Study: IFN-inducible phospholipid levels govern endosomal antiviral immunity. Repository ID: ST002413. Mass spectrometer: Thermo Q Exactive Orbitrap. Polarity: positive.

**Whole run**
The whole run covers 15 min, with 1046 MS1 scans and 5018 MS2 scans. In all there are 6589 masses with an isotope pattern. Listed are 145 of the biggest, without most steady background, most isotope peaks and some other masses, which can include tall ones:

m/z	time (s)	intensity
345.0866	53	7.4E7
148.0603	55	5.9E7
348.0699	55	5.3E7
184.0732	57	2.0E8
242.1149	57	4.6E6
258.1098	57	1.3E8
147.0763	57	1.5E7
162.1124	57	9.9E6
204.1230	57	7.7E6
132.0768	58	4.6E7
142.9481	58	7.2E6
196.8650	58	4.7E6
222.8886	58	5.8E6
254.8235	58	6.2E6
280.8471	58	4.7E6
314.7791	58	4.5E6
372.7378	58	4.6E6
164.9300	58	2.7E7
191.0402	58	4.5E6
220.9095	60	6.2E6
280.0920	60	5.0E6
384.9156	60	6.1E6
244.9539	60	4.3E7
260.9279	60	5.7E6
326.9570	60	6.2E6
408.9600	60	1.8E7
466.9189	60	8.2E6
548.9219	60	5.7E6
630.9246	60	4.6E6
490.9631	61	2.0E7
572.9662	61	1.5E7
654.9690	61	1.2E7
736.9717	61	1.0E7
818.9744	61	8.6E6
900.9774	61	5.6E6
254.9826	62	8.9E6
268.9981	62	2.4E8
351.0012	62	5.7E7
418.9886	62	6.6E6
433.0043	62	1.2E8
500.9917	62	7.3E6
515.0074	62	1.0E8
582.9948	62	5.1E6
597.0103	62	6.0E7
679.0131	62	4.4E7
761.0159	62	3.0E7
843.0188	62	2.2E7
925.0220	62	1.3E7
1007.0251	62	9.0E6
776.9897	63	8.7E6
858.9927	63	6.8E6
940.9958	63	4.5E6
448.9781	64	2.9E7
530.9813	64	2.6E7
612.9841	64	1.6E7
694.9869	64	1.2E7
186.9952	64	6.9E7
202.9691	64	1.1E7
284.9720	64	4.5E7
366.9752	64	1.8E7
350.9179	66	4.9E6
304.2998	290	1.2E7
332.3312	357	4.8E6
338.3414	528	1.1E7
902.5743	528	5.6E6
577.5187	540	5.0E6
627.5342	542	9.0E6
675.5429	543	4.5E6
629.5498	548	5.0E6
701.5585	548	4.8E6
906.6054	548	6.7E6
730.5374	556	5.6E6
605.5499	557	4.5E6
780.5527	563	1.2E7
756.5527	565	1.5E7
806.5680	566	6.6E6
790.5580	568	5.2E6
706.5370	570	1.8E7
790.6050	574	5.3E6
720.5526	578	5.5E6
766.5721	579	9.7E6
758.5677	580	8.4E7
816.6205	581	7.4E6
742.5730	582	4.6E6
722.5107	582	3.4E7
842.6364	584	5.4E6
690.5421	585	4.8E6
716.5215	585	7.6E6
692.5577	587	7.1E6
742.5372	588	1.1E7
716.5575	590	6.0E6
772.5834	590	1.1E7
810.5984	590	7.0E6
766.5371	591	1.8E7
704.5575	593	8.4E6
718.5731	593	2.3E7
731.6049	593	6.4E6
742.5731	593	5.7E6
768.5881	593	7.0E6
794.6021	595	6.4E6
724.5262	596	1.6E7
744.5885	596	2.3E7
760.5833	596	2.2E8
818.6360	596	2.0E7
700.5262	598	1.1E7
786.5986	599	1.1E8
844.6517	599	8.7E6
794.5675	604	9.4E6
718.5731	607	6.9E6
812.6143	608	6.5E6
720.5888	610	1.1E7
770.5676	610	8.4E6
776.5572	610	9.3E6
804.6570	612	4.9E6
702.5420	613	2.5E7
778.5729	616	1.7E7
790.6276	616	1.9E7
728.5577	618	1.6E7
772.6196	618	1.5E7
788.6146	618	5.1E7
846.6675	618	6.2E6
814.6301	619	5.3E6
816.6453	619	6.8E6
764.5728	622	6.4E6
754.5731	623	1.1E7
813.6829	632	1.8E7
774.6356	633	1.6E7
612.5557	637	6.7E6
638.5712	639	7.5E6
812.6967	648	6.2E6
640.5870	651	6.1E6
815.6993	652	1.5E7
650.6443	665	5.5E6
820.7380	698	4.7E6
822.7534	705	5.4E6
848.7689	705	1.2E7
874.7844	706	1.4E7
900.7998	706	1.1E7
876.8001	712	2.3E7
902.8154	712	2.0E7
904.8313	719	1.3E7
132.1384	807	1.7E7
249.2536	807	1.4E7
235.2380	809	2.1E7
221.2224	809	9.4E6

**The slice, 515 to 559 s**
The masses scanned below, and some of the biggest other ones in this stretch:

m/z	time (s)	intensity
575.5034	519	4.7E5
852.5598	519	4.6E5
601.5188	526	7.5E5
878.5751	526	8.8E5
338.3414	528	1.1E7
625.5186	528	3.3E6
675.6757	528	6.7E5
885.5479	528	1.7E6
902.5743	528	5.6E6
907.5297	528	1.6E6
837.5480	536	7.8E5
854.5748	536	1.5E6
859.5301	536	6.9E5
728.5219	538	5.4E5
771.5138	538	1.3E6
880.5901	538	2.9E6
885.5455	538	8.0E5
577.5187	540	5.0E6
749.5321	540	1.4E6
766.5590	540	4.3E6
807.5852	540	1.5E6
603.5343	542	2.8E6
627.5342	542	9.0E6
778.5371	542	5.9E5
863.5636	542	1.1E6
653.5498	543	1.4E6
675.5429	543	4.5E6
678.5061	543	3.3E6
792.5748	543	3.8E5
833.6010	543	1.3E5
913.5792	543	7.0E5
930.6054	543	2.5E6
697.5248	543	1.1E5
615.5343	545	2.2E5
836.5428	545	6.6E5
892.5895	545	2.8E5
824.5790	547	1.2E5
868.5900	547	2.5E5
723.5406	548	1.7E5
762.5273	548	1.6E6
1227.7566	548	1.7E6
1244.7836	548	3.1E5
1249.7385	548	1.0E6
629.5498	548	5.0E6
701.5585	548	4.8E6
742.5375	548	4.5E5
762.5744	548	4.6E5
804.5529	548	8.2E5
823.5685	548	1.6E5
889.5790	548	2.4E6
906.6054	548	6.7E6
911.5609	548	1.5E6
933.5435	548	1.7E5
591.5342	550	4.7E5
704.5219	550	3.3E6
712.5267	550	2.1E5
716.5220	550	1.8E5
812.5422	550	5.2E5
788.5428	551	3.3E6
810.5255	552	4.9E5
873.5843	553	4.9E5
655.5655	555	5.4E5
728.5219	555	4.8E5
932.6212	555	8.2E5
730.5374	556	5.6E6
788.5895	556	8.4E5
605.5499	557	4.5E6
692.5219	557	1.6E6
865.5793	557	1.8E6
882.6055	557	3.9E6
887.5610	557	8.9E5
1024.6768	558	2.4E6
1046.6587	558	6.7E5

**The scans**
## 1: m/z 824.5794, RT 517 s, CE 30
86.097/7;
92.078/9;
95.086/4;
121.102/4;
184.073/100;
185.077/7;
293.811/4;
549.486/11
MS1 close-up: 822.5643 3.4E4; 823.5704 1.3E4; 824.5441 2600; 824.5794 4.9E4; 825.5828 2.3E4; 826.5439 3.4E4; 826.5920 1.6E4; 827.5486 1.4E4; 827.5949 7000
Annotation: Tentatively the lipid PC 38:5;O (C46H82NO9P, [M+H]+).
Peaks:
  86.097: C5H12N+
  95.086: C7H11+
  184.073: C5H15NO4P+

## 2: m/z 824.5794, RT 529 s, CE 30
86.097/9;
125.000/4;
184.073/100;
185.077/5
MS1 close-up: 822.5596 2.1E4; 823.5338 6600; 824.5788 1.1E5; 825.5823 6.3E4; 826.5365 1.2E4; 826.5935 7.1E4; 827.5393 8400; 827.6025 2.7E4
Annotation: Lipid PC 38:5;O (C46H82NO9P, [M+H]+); chains and positions are not fixed.
Peaks:
  86.097: C5H12N+
  184.073: C5H15NO4P+

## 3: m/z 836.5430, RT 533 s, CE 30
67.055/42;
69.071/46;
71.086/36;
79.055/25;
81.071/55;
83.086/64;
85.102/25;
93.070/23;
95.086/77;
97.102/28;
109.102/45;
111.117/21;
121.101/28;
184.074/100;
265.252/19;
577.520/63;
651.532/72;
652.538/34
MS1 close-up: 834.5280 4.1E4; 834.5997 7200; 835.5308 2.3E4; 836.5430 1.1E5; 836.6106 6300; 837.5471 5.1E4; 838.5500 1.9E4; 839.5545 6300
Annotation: Probably PS 40:6, C46H78NO10P, as [M+H]+.
Peaks:
  67.055: C5H7+
  69.071: C5H9+
  71.086: C5H11+
  79.055: C6H7+
  81.071: C6H9+
  83.086: C6H11+
  85.102: C6H13+
  93.070: C7H9+
  95.086: C7H11+
  97.102: C7H13+
  109.102: C8H13+
  111.117: C8H15+
  121.101: C9H13+
  184.074: C5H15NO4P+
  577.520: C37H69O4+

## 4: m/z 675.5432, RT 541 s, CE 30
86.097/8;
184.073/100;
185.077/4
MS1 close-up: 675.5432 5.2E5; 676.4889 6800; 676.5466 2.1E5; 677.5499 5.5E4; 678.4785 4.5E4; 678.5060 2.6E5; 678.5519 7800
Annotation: [M+H]+ of SM 32:1;O2, C37H75N2O6P (rule-based lipid annotation).
Peaks:
  86.097: C5H12N+
  184.073: C5H15NO4P+

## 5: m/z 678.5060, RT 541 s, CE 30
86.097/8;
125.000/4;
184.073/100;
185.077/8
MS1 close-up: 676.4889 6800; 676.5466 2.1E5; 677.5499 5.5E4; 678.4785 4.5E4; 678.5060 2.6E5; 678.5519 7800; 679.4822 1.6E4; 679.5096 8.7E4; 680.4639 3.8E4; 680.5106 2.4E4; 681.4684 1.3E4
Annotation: [M+H]+ of PC 28:0, C36H72NO8P (rule-based lipid annotation).
Peaks:
  86.097: C5H12N+
  184.073: C5H15NO4P+

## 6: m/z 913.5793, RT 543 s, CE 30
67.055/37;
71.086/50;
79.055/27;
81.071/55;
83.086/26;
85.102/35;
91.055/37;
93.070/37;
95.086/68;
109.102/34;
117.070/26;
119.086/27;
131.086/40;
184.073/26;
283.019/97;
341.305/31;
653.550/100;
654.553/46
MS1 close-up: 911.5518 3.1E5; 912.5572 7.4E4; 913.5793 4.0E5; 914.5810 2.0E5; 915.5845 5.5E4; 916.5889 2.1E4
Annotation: Tentatively the lipid PI 40:5 (C49H85O13P, [M+H]+). Another ion of the same compound would help confirm this.
Peaks:
  67.055: C5H7+
  71.086: C5H11+
  79.055: C6H7+
  81.071: C6H9+
  83.086: C6H11+
  85.102: C6H13+
  91.055: C7H7+
  93.070: C7H9+
  95.086: C7H11+
  109.102: C8H13+
  117.070: C9H9+
  119.086: C9H11+
  131.086: C10H11+
  341.305: C21H41O3+

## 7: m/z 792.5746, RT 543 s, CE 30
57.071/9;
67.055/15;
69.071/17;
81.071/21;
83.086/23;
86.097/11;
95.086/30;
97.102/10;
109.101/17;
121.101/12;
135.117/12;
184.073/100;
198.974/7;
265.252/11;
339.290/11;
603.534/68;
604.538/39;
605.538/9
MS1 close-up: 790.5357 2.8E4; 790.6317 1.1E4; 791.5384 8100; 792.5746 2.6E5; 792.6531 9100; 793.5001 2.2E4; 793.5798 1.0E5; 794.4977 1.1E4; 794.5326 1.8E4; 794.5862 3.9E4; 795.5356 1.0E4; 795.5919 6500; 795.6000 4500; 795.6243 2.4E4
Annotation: Composition C42H83NO10P+; not identified further.
Peaks:
  57.071: C4H9+
  67.055: C5H7+
  69.071: C5H9+
  81.071: C6H9+
  83.086: C6H11+
  95.086: C7H11+
  97.102: C7H13+
  109.101: C8H13+
  121.101: C9H13+
  135.117: C10H15+
  184.073: C5H15NO4P+
  339.290: C21H39O3+

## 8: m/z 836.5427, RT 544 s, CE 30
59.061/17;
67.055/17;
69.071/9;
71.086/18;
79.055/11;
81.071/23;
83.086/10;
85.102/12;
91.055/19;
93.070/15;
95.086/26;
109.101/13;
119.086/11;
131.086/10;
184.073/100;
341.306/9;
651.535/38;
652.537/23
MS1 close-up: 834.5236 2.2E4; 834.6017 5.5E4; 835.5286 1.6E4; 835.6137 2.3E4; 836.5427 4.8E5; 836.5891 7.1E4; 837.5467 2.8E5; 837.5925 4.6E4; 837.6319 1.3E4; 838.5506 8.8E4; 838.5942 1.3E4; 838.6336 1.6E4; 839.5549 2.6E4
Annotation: Fragments are those of a phosphatidylserine. Mass fits PS 40:6, C46H78NO10P, as [M+H]+.
Peaks:
  67.055: C5H7+
  69.071: C5H9+
  71.086: C5H11+
  79.055: C6H7+
  81.071: C6H9+
  83.086: C6H11+
  85.102: C6H13+
  91.055: C7H7+
  93.070: C7H9+
  95.086: C7H11+
  109.101: C8H13+
  119.086: C9H11+
  131.086: C10H11+
  341.306: C21H41O3+

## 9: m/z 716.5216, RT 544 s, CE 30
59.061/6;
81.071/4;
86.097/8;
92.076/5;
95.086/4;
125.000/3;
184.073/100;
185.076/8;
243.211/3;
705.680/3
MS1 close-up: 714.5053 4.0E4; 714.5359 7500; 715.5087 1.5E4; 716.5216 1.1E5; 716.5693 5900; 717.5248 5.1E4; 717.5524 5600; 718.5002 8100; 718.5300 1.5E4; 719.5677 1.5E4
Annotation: Composition C39H75NO8P+; not identified further.
Peaks:
  81.071: C6H9+
  86.097: C5H12N+
  95.086: C7H11+
  184.073: C5H15NO4P+

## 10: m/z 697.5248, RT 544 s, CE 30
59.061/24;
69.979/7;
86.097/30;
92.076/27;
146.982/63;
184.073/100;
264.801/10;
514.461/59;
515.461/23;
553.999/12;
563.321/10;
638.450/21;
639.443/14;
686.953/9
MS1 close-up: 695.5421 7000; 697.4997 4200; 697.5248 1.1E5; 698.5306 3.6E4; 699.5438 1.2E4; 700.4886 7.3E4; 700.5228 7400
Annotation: Elutes with scan 4, and together they fit one molecule, C37H75N2O6P, as [M+H]+ there and [M+Na]+ here. So this ion is probably C37H75N2NaO6P+.
Peaks:
  59.061: C2H7N2+
  86.097: C5H12N+
  146.982: C2H5NaO4P+
  514.461: C32H61NNaO2+

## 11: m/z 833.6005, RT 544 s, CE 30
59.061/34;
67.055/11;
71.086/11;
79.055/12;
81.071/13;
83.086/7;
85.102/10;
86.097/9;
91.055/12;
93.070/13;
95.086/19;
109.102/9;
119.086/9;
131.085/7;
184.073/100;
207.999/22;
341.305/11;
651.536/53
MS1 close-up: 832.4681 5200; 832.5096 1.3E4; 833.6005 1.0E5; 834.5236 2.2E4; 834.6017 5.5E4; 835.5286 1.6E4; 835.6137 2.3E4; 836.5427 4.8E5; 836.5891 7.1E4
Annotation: Ion formula probably C44H86N2O10P+. Another ion of the same compound would help confirm this.
Peaks:
  59.061: C2H7N2+
  67.055: C5H7+
  71.086: C5H11+
  79.055: C6H7+
  81.071: C6H9+
  83.086: C6H11+
  85.102: C6H13+
  86.097: C5H12N+
  91.055: C7H7+
  93.070: C7H9+
  95.086: C7H11+
  109.102: C8H13+
  119.086: C9H11+
  131.085: C10H11+
  184.073: C5H15NO4P+
  341.305: C21H41O3+

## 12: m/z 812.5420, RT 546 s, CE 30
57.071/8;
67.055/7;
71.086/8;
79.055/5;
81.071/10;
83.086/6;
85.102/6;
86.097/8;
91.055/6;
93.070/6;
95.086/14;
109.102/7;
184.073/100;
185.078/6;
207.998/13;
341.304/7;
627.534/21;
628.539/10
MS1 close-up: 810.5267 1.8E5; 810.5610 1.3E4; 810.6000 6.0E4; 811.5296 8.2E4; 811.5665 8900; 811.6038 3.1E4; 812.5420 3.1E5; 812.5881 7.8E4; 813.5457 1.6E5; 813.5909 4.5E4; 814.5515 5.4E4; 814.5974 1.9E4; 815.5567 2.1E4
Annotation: C44H79NO10P+; most likely C44H78NO10P as [M+H]+. No structure assigned.
Peaks:
  57.071: C4H9+
  67.055: C5H7+
  71.086: C5H11+
  79.055: C6H7+
  81.071: C6H9+
  83.086: C6H11+
  85.102: C6H13+
  86.097: C5H12N+
  91.055: C7H7+
  93.070: C7H9+
  95.086: C7H11+
  109.102: C8H13+
  184.073: C5H15NO4P+

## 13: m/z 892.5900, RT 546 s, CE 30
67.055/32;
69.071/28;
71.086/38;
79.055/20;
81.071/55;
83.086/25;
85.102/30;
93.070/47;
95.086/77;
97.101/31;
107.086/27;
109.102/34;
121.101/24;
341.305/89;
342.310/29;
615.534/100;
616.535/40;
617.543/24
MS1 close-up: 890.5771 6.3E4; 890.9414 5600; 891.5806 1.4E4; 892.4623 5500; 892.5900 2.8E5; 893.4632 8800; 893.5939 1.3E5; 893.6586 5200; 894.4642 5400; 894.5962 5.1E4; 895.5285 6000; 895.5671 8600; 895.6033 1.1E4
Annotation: Ion formula probably C46H87NO13P+.
Peaks:
  67.055: C5H7+
  69.071: C5H9+
  71.086: C5H11+
  79.055: C6H7+
  81.071: C6H9+
  83.086: C6H11+
  85.102: C6H13+
  93.070: C7H9+
  95.086: C7H11+
  97.101: C7H13+
  107.086: C8H11+
  109.102: C8H13+
  121.101: C9H13+

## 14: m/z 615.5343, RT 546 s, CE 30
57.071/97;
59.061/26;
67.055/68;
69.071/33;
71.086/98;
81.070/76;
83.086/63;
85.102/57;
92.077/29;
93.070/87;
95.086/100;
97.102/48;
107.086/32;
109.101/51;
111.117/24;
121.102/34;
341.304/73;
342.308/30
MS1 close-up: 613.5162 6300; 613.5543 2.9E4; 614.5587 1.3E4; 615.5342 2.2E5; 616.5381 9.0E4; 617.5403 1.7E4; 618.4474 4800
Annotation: Ranked ion formulas (unconfirmed): C40H71O4+, score 0.88. If right, neutral C40H70O4, [M+H]+. Under C40H71O4+: assigned ions: 121.102 C9H13+, 111.117 C8H15+, 109.101 C8H13+, 107.086 C8H11+, 97.102 C7H13+, 95.086 C7H11+, 93.070 C7H9+, 85.102 C6H13+, 83.086 C6H11+, 81.070 C6H9+, 71.086 C5H11+, 69.071 C5H9+, 67.055 C5H7+, 57.071 C4H9+. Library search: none.

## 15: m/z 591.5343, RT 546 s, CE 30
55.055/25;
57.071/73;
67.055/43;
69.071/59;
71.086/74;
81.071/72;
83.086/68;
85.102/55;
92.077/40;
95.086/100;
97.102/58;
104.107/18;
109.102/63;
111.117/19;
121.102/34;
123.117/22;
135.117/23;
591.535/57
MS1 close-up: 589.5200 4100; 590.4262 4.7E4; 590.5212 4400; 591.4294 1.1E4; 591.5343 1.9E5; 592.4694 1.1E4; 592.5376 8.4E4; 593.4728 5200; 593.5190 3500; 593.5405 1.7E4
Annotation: C38H71O4+; most likely C38H72O5 as [M+H-H2O]+. No structure assigned.
Peaks:
  55.055: C4H7+
  57.071: C4H9+
  67.055: C5H7+
  69.071: C5H9+
  71.086: C5H11+
  81.071: C6H9+
  83.086: C6H11+
  85.102: C6H13+
  95.086: C7H11+
  97.102: C7H13+
  109.102: C8H13+
  111.117: C8H15+
  121.102: C9H13+
  123.117: C9H15+
  135.117: C10H15+
  591.535: precursor

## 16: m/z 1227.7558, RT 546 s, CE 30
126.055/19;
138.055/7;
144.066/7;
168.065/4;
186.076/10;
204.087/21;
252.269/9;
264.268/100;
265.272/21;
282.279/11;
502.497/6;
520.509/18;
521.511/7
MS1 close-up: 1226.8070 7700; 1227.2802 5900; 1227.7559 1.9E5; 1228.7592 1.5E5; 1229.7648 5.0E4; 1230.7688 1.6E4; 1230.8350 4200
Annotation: C60H111N2O23+; most likely C60H110N2O23 as [M+H]+. No structure assigned. Class: Sphingolipids.
Peaks:
  126.055: C6H8NO2+
  138.055: C7H8NO2+
  144.066: C6H10NO3+
  186.076: C8H12NO4+
  204.087: C8H14NO5+
  252.269: C17H34N+
  264.268: C18H34N+
  282.279: C18H36NO+
Structure candidates for C60H110N2O23 [M+H]+, most likely first:
  Gb4Cer d18:1/16:0, CCCCCCCCCCCCCC=CC(O)C(COC1OC(CO)C(OC2OC(CO)C(OC3OC(CO)C(O)C(OC4OC(CO)C(O)C(O)C4NC(C)=O)C3O)C(O)C2O)C(O)C1O)NC(=O)CCCCCCCCCCCCCCC 0.22
  iGb4Cer d18:1/16:0, CCCCCCCCCCCCCC=CC(O)C(COC1OC(CO)C(OC2OC(CO)C(O)C(OC3OC(CO)C(O)C(OC4OC(CO)C(O)C(O)C4NC(C)=O)C3O)C2O)C(O)C1O)NC(=O)CCCCCCCCCCCCCCC 0.04
  CCCCCCCCCCCCCC=CC(O)C(COC1OC(CO)C(OC2OC(CO)C(OC3OC(CO)C(O)C(O)C3NC(C)=O)C(OC3OC(CO)C(O)C(O)C3O)C2O)C(O)C1O)NC(=O)CCCCCCCCCCCCCCC 0.04
  CCCCCCCCCCCCCC=CC(O)C(COC1OC(CO)C(OC2OC(COC3OC(CO)C(O)C(O)C3NC(C)=O)C(O)C(OC3OC(CO)C(O)C(O)C3O)C2O)C(O)C1O)NC(=O)CCCCCCCCCCCCCCC 0.04
  not listed 0.66

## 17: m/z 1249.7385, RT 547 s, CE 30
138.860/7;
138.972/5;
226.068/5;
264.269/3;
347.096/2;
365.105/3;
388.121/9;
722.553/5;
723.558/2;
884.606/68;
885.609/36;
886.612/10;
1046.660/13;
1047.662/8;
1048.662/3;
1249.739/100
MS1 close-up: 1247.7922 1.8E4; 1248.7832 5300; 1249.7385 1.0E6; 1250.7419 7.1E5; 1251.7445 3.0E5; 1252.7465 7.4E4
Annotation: Comes out with scan 16, and together they fit one molecule, C60H110N2O23, as [M+H]+ there and [M+Na]+ here. [M+Na]+ of C60H110N2O23; a weak lead is CCCCCCCCCCCCCC=CC(O)C(COC1OC(CO)C(OC2OC(CO)C(OC3OC(CO)C(O)C(O)C3NC(C)=O)C(OC3OC(CO)C(O)C(O)C3O)C2O)C(O)C1O)NC(=O)CCCCCCCCCCCCCCC or something close to it. Class: Sphingolipids.
Peaks:
  264.269: C18H34N+
  1249.739: precursor

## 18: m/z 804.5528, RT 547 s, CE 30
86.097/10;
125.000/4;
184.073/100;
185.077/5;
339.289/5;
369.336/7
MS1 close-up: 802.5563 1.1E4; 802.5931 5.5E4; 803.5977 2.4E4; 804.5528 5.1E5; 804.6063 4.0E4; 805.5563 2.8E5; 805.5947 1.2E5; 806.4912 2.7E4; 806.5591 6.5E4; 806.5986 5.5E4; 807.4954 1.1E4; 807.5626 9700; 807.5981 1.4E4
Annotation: PC 38:7, C46H78NO8P, [M+H]+; phosphatidylcholine by its class-specific fragments.
Peaks:
  86.097: C5H12N+
  184.073: C5H15NO4P+
  369.336: C23H45O3+

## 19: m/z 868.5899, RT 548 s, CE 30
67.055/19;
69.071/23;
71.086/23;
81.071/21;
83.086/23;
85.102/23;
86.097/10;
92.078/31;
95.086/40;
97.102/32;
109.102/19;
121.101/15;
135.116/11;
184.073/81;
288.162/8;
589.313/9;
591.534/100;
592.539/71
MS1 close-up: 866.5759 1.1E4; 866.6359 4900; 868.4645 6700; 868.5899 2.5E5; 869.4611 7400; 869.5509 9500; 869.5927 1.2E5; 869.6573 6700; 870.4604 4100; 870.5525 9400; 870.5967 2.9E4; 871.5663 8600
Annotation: Fragments are those of a phosphatidylinositol. Mass fits PI 35:1, C44H83O13P, as [M+NH4]+.
Peaks:
  67.055: C5H7+
  69.071: C5H9+
  71.086: C5H11+
  81.071: C6H9+
  83.086: C6H11+
  85.102: C6H13+
  95.086: C7H11+
  97.102: C7H13+
  109.102: C8H13+
  121.101: C9H13+
  135.116: C10H15+
  591.534: C38H71O4+

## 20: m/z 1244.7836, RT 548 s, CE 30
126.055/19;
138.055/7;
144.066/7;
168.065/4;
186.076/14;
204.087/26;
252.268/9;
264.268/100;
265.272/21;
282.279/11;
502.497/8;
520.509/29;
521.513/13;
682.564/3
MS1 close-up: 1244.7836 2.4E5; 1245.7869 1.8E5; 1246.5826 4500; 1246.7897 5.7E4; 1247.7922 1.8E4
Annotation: Elutes with scan 17, and together they fit one molecule, C60H110N2O23, as [M+Na]+ there and [M+NH4]+ here. Without that clue: [M+NH4]+ of C60H110N2O23; a weak lead is CCCCCCCCCCCCCC=CC(O)C(COC1OC(CO)C(OC2OC(COC3OC(CO)C(O)C(O)C3NC(C)=O)C(O)C(OC3OC(CO)C(O)C(O)C3O)C2O)C(O)C1O)NC(=O)CCCCCCCCCCCCCCC or something close to it.
Peaks:
  126.055: C6H8NO2+
  138.055: C7H8NO2+
  144.066: C6H10NO3+
  186.076: C8H12NO4+
  204.087: C8H14NO5+
  264.268: C18H34N+
  282.279: C18H36NO+
  502.497: C29H64N3O3+

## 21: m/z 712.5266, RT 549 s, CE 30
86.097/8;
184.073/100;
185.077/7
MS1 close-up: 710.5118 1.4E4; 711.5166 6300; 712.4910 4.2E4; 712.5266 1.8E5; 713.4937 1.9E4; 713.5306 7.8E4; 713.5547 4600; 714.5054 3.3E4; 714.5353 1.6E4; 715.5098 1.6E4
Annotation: [M+H]+ of PC O-32:4, C40H74NO7P (rule-based lipid annotation).
Peaks:
  86.097: C5H12N+
  184.073: C5H15NO4P+

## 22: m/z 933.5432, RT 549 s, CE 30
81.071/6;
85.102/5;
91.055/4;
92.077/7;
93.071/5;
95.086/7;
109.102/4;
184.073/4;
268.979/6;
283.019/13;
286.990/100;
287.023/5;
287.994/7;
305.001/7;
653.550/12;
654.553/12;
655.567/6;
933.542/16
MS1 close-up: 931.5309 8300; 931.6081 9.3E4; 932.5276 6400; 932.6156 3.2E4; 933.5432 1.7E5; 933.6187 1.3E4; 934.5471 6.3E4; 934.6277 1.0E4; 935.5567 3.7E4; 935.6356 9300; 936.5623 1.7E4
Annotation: Low-mass fragments fit 95.086 C7H11+, 85.102 C6H13+, 81.071 C6H9+. No confident formula. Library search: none.

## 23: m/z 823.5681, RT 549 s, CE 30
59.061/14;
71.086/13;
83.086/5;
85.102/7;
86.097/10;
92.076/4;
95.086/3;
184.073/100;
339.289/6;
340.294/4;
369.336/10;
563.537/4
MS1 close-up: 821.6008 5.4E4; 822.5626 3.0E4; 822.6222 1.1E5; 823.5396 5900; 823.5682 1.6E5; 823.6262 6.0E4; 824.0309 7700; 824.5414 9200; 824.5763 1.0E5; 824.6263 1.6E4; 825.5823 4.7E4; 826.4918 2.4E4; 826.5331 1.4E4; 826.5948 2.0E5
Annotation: Low-mass fragments fit 86.097 C5H12N+, 85.102 C6H13+, 83.086 C6H11+, 71.086 C5H11+, 59.061 C2H7N2+. No confident formula. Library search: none.

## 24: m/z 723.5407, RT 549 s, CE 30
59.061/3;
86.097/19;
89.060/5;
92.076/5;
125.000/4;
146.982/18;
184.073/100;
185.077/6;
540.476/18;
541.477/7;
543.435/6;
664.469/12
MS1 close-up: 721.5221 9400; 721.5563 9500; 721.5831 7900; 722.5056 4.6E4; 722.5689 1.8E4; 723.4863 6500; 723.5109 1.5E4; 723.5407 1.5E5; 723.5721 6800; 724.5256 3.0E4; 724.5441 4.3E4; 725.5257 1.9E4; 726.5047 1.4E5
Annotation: Ion formula probably C39H77N2NaO6P+.
Peaks:
  86.097: C5H12N+
  146.982: C2H5NaO4P+
  540.476: C34H63NNaO2+
  664.469: C36H68NNaO6P+

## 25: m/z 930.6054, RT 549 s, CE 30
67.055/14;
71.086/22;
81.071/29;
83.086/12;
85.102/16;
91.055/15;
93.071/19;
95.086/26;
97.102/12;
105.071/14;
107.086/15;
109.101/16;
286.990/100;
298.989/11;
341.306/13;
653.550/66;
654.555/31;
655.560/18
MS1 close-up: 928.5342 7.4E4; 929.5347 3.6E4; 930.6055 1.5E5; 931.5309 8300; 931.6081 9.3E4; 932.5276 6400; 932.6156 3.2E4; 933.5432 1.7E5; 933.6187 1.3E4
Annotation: Elutes with scan 6, and together they fit one molecule, C49H85O13P, as [M+H]+ there and [M+NH4]+ here. phosphatidylinositol; PI 40:5; C49H85O13P; [M+NH4]+.
Peaks:
  67.055: C5H7+
  71.086: C5H11+
  81.071: C6H9+
  83.086: C6H11+
  85.102: C6H13+
  91.055: C7H7+
  93.071: C7H9+
  95.086: C7H11+
  97.102: C7H13+
  105.071: C8H9+
  107.086: C8H11+
  109.101: C8H13+
  341.306: C21H41O3+

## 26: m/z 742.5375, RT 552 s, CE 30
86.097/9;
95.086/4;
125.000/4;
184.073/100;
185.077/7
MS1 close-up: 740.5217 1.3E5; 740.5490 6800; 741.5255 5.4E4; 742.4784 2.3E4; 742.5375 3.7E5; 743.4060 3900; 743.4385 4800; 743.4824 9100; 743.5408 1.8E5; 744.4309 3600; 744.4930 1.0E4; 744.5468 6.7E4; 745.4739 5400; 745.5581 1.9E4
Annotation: Composition C41H77NO8P+; not identified further.
Peaks:
  86.097: C5H12N+
  125.000: C2H6O4P+
  184.073: C5H15NO4P+

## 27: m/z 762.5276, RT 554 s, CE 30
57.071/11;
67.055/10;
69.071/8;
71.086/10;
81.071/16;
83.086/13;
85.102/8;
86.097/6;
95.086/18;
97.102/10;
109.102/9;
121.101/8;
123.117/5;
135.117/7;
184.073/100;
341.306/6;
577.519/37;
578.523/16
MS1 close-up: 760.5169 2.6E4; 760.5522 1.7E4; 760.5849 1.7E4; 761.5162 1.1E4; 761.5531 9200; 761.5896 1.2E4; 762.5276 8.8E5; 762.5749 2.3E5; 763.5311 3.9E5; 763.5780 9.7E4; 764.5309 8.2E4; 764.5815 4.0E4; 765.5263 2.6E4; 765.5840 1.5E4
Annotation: Level 3: PS 34:1 | C40H76NO10P | [M+H]+.
Peaks:
  57.071: C4H9+
  67.055: C5H7+
  69.071: C5H9+
  71.086: C5H11+
  81.071: C6H9+
  83.086: C6H11+
  85.102: C6H13+
  95.086: C7H11+
  97.102: C7H13+
  109.102: C8H13+
  121.101: C9H13+
  123.117: C9H15+
  135.117: C10H15+
  341.306: C21H41O3+
  577.519: C37H69O4+

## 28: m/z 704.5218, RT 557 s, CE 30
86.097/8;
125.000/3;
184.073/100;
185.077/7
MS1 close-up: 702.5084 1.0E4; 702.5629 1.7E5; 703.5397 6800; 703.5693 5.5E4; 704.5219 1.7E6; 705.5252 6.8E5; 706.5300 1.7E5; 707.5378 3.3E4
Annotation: PC 30:1, C38H74NO8P, [M+H]+; phosphatidylcholine by its class-specific fragments.
Peaks:
  86.097: C5H12N+
  184.073: C5H15NO4P+

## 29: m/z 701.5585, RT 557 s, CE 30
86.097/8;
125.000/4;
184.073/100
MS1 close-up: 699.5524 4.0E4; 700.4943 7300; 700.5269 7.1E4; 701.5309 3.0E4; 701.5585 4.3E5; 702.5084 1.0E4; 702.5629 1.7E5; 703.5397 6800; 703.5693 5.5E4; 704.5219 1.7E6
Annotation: Fragments are those of a sphingomyelin. Mass fits SM 34:2;O2, C39H77N2O6P, as [M+H]+.
Peaks:
  86.097: C5H12N+
  184.073: C5H15NO4P+

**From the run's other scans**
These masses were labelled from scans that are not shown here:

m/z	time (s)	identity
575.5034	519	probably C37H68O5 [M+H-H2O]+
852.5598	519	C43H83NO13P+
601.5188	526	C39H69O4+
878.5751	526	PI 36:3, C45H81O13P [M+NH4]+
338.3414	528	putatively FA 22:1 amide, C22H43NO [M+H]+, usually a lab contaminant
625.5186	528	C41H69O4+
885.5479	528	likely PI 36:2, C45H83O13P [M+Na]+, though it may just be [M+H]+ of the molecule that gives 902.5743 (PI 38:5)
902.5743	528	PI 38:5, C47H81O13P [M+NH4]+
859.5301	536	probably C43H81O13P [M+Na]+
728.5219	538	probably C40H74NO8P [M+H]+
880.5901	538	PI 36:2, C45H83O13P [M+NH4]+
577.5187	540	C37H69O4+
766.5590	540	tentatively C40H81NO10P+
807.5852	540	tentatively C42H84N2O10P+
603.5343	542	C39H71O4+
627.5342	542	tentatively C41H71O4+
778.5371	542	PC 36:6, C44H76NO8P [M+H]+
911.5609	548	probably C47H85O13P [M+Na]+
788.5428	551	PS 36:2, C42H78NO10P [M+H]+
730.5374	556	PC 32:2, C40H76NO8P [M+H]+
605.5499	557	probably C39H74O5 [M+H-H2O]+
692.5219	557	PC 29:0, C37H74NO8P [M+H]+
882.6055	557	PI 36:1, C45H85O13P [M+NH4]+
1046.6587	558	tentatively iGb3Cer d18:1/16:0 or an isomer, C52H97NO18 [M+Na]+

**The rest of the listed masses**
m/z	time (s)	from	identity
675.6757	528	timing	probably [2M+H]+ of the molecule that gives 338.3414 (putatively FA 22:1 amide), usually a lab contaminant
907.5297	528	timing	probably [M+Na]+ of the molecule that gives 902.5743 (PI 38:5)
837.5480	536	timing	probably [M+H]+ of the molecule that gives 859.5301 (C43H81O13P)
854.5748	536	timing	probably [M+NH4]+ of the molecule that gives 859.5301 (C43H81O13P)
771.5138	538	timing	probably [M+Na]+ of the molecule that gives 766.5590 (tentatively C40H77O10P)
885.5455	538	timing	probably [M+Na]+ of the molecule that gives 880.5901 (PI 36:2)
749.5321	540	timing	probably [M+H]+ of the molecule that gives 766.5590 (tentatively C40H77O10P)
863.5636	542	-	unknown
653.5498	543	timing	probably an in-source fragment of the molecule that gives 930.6054 (PI 40:5)
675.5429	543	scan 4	SM 32:1;O2, C37H75N2O6P [M+H]+
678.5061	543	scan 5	PC 28:0, C36H72NO8P [M+H]+
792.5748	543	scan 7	C42H83NO10P+
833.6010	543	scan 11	tentatively C44H86N2O10P+
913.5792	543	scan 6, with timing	probably [M+H]+ of the molecule that gives 930.6054 (PI 40:5)
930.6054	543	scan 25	PI 40:5, C49H85O13P [M+NH4]+
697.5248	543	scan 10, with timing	probably [M+Na]+ of the molecule that gives 675.5429 (SM 32:1;O2)
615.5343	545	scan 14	unknown
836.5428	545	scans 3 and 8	likely PS 40:6, C46H78NO10P [M+H]+
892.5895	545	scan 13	tentatively C46H87NO13P+
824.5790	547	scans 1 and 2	PC 38:5;O, C46H82NO9P [M+H]+
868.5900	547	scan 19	PI 35:1, C44H83O13P [M+NH4]+
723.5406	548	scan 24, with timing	probably [M+Na]+ of the molecule that gives 701.5585 (SM 34:2;O2)
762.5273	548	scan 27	PS 34:1, C40H76NO10P [M+H]+
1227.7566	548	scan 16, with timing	probably [M+H]+ of the molecule that gives 1249.7385 (C60H110N2O23)
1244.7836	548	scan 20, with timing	tentatively CCCCCCCCCCCCCC=CC(O)C(COC1OC(CO)C(OC2OC(COC3OC(CO)C(O)C(O)C3NC(C)=O)C(O)C(OC3OC(CO)C(O)C(O)C3O)C2O)C(O)C1O)NC(=O)CCCCCCCCCCCCCCC or an isomer, C60H110N2O23 [M+NH4]+, though it may just be [M+NH4]+ of the molecule that gives 1249.7385 (C60H110N2O23)
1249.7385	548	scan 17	tentatively CCCCCCCCCCCCCC=CC(O)C(COC1OC(CO)C(OC2OC(CO)C(OC3OC(CO)C(O)C(O)C3NC(C)=O)C(OC3OC(CO)C(O)C(O)C3O)C2O)C(O)C1O)NC(=O)CCCCCCCCCCCCCCC or an isomer, C60H110N2O23 [M+Na]+
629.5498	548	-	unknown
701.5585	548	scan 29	SM 34:2;O2, C39H77N2O6P [M+H]+
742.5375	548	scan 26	C41H77NO8P+
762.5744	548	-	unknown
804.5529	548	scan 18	PC 38:7, C46H78NO8P [M+H]+
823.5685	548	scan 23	unknown
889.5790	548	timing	probably [M+H]+ of the molecule that gives 911.5609 (C47H85O13P)
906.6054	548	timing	probably [M+NH4]+ of the molecule that gives 911.5609 (C47H85O13P)
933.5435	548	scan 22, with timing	probably [M+2Na-H]+ of the molecule that gives 911.5609 (C47H85O13P)
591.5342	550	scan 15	probably C38H72O5 [M+H-H2O]+
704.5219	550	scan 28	PC 30:1, C38H74NO8P [M+H]+
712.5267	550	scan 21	PC O-32:4, C40H74NO7P [M+H]+
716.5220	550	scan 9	C39H75NO8P+
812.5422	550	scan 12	probably C44H78NO10P [M+H]+
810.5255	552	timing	probably [M+Na]+ of the molecule that gives 788.5428 (PS 36:2)
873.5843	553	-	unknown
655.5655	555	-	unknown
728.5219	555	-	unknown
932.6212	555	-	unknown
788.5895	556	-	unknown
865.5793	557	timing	probably [M+H]+ of the molecule that gives 882.6055 (PI 36:1)
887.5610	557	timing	probably [M+Na]+ of the molecule that gives 882.6055 (PI 36:1)
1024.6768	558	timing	probably [M+H]+ of the molecule that gives 1046.6587 (tentatively iGb3Cer d18:1/16:0 or an isomer)

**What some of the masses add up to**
- At 528 s, 2 masses probably come from one molecule, putatively FA 22:1 amide (C22H43NO), usually a lab contaminant: 338.3414 [M+H]+ and 675.6757 [2M+H]+.
- At 528 s, 2 masses probably come from one molecule, PI 38:5 (C47H81O13P): 902.5743 [M+NH4]+ and 907.5297 [M+Na]+.
- At 536 s, 3 masses probably come from one molecule, C43H81O13P: 859.5301 [M+Na]+, 837.5480 [M+H]+ and 854.5748 [M+NH4]+.
- At 538 s, 2 masses probably come from one molecule, PI 36:2 (C45H83O13P): 880.5901 [M+NH4]+ and 885.5455 [M+Na]+.
- At 540 s, 3 masses probably come from one molecule, C40H77O10P: 766.5590 [M+NH4]+, 749.5321 [M+H]+ and 771.5138 [M+Na]+.
- At 543 s, 2 masses probably come from one molecule, SM 32:1;O2 (C37H75N2O6P): 675.5429 [M+H]+ and 697.5248 [M+Na]+.
- At 543 s, 3 masses probably come from one molecule, PI 40:5 (C49H85O13P): 930.6054 [M+NH4]+, 913.5792 [M+H]+ and 653.5498 fragment.
- At 548 s, 2 masses probably come from one molecule, tentatively CCCCCCCCCCCCCC=CC(O)C(COC1OC(CO)C(OC2OC(CO)C(OC3OC(CO)C(O)C(O)C3NC(C)=O)C(OC3OC(CO)C(O)C(O)C3O)C2O)C(O)C1O)NC(=O)CCCCCCCCCCCCCCC or an isomer (C60H110N2O23): 1249.7385 [M+Na]+ and 1227.7566 [M+H]+.
- At 548 s, 2 masses probably come from one molecule, SM 34:2;O2 (C39H77N2O6P): 701.5585 [M+H]+ and 723.5406 [M+Na]+.
- At 548 s, 4 masses probably come from one molecule, C47H85O13P: 911.5609 [M+Na]+, 889.5790 [M+H]+, 906.6054 [M+NH4]+ and 933.5435 [M+2Na-H]+.
- At 551 s, 2 masses probably come from one molecule, PS 36:2 (C42H78NO10P): 788.5428 [M+H]+ and 810.5255 [M+Na]+.
- At 557 s, 3 masses probably come from one molecule, PI 36:1 (C45H85O13P): 882.6055 [M+NH4]+, 865.5793 [M+H]+ and 887.5610 [M+Na]+.
- At 558 s, 2 masses probably come from one molecule, tentatively iGb3Cer d18:1/16:0 or an isomer (C52H97NO18): 1046.6587 [M+Na]+ and 1024.6768 [M+H]+.